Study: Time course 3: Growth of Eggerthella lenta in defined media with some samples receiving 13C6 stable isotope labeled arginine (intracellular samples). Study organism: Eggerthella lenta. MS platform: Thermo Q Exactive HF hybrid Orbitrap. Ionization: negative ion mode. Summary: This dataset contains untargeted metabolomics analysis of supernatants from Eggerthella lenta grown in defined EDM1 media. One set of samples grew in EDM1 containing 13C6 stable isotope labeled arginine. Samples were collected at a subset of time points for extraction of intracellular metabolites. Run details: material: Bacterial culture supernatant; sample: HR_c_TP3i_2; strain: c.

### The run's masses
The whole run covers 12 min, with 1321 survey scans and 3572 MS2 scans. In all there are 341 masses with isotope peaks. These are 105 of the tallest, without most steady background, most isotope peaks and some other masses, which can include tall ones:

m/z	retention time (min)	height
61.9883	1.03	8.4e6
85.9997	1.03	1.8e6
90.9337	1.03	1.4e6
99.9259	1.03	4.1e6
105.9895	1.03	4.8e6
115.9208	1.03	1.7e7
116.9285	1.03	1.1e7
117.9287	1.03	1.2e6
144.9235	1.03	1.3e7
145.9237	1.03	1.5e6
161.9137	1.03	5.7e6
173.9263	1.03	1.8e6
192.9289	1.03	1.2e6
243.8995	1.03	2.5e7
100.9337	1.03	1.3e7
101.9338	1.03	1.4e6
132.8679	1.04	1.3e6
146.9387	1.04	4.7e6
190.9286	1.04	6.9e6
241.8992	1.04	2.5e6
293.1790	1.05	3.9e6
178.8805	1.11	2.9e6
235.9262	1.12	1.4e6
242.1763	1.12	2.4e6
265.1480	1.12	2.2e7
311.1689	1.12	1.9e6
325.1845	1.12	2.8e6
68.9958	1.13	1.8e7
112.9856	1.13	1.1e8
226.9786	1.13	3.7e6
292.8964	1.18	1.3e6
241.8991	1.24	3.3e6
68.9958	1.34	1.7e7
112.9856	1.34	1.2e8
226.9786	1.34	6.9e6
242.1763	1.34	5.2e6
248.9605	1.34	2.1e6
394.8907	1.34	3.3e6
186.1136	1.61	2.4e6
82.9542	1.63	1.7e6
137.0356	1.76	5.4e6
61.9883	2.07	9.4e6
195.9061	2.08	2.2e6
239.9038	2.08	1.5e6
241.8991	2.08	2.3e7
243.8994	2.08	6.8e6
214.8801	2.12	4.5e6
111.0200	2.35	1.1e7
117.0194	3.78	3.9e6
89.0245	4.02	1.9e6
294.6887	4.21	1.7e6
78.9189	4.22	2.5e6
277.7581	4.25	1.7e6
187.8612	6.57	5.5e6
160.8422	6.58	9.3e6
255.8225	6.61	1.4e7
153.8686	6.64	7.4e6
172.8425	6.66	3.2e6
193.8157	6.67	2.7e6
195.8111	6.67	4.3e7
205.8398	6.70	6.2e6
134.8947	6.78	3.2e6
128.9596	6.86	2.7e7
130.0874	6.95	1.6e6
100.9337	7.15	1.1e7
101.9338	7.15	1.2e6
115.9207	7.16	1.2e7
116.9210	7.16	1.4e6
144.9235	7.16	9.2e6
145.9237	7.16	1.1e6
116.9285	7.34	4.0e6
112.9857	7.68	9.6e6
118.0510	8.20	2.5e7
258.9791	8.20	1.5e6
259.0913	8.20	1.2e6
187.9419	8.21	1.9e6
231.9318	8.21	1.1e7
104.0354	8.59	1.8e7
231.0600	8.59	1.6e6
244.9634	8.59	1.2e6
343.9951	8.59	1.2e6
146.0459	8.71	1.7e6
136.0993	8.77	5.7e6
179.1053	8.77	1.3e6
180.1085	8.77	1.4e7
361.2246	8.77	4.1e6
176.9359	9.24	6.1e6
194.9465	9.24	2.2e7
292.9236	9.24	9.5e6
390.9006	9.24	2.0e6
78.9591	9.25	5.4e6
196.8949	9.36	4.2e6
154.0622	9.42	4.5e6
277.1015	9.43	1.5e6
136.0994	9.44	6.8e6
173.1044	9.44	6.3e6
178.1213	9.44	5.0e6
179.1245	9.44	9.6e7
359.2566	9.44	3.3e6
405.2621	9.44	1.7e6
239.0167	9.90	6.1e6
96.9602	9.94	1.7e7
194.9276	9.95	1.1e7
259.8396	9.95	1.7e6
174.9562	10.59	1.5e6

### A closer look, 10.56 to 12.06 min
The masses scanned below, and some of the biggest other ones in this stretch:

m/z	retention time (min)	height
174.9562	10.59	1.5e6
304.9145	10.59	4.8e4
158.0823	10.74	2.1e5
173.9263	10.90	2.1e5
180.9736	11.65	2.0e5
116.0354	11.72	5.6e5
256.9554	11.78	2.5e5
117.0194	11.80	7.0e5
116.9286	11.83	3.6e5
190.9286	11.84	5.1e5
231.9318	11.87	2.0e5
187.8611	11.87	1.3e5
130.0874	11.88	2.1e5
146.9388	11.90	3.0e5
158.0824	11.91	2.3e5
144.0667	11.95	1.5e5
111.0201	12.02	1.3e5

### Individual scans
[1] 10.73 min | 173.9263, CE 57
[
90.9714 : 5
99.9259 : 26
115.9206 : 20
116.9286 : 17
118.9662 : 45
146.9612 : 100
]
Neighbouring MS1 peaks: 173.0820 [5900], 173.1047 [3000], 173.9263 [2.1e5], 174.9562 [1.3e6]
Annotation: Likely inorganic or metal-containing ion.

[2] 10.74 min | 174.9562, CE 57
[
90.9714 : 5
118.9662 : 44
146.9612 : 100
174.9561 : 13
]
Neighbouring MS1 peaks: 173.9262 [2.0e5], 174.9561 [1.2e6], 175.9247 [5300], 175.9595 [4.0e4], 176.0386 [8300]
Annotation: Likely calcium adduct ion: CaC3H3O6-.

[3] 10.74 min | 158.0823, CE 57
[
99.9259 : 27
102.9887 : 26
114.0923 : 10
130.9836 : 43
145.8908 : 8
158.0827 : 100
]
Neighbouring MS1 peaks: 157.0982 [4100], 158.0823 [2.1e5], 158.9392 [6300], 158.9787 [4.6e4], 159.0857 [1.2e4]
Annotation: Tentative composition C7H12NO3-.

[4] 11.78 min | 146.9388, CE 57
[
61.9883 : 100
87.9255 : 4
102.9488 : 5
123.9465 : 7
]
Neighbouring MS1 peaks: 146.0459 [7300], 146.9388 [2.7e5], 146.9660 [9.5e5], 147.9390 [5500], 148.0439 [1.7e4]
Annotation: Likely inorganic or metal-containing ion. This scan alone may not settle the call. The spectrum may be mixed.

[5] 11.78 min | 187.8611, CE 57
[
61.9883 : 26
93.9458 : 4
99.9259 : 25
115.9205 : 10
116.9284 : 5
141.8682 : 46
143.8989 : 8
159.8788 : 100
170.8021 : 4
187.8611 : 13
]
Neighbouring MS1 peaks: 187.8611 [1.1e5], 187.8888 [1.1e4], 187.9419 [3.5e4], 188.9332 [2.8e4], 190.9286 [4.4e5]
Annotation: Likely inorganic or metal-containing ion.

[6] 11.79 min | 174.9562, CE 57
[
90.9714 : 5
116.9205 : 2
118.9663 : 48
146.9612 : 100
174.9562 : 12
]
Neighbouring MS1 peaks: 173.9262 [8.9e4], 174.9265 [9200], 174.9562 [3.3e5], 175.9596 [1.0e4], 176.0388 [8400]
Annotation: Likely calcium adduct ion: CaC3H3O6-.

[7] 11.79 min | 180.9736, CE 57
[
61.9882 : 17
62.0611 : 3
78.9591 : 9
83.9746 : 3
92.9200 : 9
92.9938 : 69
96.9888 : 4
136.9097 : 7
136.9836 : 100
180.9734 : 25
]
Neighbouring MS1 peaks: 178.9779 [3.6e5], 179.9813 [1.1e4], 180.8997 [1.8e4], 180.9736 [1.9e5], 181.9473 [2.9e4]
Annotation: Likely inorganic or metal-containing ion.

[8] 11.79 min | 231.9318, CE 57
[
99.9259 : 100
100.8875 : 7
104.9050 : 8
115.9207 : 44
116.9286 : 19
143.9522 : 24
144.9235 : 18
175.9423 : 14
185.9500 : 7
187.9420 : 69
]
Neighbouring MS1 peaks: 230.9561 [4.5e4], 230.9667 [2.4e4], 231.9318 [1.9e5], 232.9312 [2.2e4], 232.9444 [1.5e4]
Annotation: Likely inorganic or metal-containing ion.

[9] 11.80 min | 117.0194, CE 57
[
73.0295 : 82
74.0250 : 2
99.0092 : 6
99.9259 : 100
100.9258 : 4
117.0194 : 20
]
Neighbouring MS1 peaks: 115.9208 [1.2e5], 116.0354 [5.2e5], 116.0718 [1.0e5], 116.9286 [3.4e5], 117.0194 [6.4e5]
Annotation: Likely Succinic acid, O=C(O)CCC(=O)O (C4H6O4, [M-H]-).

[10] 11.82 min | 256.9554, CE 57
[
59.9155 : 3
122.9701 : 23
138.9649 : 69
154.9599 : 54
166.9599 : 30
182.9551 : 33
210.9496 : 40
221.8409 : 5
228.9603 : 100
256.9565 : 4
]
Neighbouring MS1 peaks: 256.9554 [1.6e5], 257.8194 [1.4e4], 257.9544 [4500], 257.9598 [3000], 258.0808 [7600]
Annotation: Likely inorganic or metal-containing ion.

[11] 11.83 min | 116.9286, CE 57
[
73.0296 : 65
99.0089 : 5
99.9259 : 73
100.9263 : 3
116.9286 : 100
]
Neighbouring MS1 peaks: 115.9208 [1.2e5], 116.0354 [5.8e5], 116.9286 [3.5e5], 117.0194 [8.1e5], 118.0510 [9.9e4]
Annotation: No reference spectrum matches. No confident formula. The spectrum may be mixed.

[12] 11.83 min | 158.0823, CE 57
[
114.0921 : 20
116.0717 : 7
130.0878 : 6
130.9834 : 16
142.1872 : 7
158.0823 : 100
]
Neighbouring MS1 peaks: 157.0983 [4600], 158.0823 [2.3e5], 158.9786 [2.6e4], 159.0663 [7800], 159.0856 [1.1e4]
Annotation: [M-H]- of C7H13NO3; best candidate, uncertain: C2:0 N-Acyl 5-aminovaleric acid, CC(=O)NCCCCC(=O)O.
Annotated peaks:
- 114.0921 = C6H12NO- (loss of CO2)
- 116.0717 = C5H10NO2- (loss of C2H2O)
- 130.0878 = C6H12NO2- (loss of CO)
- 158.0823 = C7H12NO3- precursor
Candidates for C7H13NO3 [M-H]-, with the chance of each:
- C2:0 N-Acyl 5-aminovaleric acid, CC(=O)NCCCCC(=O)O, p=0.53
- 2-formamido-4-methylpentanoic acid, CC(C)CC(NC=O)C(=O)O, p=0.04
- none of these, p=0.43

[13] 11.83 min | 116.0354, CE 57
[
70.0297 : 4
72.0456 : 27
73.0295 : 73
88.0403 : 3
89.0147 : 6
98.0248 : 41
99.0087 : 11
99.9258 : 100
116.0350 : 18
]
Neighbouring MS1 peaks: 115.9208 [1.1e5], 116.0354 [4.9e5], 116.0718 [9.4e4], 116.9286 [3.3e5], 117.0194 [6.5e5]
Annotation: Composition C4H6NO3-; not identified further.
Annotated peaks:
- 70.0297 = C3H4NO- (loss of CH2O2)
- 72.0456 = C3H6NO- (loss of CO2)
- 73.0295 = C3H5O2- (loss of HNCO)
- 98.0248 = C4H4NO2- (loss of H2O)
- 99.0087 = C4H3O3- (loss of NH3)
- 116.0350 = C4H6NO3- precursor

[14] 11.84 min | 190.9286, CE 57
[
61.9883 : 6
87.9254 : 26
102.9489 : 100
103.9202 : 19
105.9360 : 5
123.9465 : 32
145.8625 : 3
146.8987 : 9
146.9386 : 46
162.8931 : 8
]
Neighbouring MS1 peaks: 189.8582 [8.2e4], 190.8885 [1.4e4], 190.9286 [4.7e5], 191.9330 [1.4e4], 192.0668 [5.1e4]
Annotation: Likely inorganic or metal-containing ion.

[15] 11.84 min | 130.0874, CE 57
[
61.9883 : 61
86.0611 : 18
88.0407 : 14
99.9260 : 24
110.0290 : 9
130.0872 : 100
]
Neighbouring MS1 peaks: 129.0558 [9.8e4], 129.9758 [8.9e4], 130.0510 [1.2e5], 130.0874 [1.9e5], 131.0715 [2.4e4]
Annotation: Composition C6H12NO2-; not identified further. The spectrum may be mixed.

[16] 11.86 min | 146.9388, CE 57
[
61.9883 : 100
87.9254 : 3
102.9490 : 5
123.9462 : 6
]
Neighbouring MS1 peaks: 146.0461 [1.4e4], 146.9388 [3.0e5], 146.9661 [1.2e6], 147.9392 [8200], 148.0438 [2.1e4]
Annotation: Likely inorganic or metal-containing ion. The spectrum may be mixed.

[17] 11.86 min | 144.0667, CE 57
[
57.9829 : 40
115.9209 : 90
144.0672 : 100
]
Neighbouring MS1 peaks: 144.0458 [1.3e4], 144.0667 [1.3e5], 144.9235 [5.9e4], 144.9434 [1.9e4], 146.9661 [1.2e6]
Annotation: Composition C6H10NO3-; not identified further. This scan alone may not settle the call.

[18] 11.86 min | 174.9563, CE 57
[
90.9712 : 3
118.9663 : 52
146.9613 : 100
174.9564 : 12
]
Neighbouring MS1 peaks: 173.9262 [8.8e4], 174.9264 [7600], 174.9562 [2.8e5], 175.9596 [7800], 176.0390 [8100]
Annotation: Likely calcium adduct ion: CaC3H3O6-.

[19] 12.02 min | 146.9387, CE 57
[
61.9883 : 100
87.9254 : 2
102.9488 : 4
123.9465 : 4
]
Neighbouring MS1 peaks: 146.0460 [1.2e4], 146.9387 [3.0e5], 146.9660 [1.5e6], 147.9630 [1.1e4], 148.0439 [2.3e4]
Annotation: Likely inorganic or metal-containing ion. This scan alone may not settle the call. The spectrum may be mixed.

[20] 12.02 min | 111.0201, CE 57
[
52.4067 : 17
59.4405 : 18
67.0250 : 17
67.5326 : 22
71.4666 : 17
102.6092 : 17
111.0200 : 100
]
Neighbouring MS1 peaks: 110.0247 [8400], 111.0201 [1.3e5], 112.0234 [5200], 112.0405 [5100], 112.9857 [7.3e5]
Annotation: Composition C4H3N2O2-; not identified further. This scan alone may not settle the call. Some main peaks are unassigned, so the spectrum may be mixed.

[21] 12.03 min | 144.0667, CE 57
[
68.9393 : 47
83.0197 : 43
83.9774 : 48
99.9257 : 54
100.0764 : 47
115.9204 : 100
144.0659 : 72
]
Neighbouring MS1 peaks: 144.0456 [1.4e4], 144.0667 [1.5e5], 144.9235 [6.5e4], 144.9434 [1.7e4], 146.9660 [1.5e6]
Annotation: Composition C6H10NO3-; not identified further. This scan alone may not settle the call.

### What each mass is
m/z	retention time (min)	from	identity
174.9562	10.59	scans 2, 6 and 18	probably a calcium adduct ion
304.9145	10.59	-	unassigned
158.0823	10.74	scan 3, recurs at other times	tentatively C7H12NO3- (perhaps background, or a peak's tail)
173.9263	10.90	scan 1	probably an inorganic or metal-containing ion
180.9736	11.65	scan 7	probably an inorganic or metal-containing ion
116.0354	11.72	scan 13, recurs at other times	C4H6NO3- (perhaps background, or a peak's tail)
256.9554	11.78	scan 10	probably an inorganic or metal-containing ion
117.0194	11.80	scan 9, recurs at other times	likely Succinic acid, C4H6O4 [M-H]- (perhaps background, or a peak's tail)
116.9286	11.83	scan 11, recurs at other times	unassigned (perhaps background, or a peak's tail)
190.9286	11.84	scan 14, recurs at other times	probably an inorganic or metal-containing ion (perhaps background, or a peak's tail)
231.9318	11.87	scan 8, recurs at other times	probably an inorganic or metal-containing ion (perhaps background, or a peak's tail)
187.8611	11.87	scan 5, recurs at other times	probably an inorganic or metal-containing ion (perhaps background, or a peak's tail)
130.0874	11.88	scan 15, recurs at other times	probably C6H12NO2- (the spectrum may be mixed) (perhaps background, or a peak's tail)
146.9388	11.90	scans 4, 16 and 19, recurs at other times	probably an inorganic or metal-containing ion (perhaps background, or a peak's tail)
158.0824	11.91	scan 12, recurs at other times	tentatively C2:0 N-Acyl 5-aminovaleric acid, C7H13NO3 [M-H]- (perhaps background, or a peak's tail)
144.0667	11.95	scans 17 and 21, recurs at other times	probably C6H10NO3- (perhaps background, or a peak's tail)
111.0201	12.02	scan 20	probably C4H3N2O2- (the spectrum may be mixed)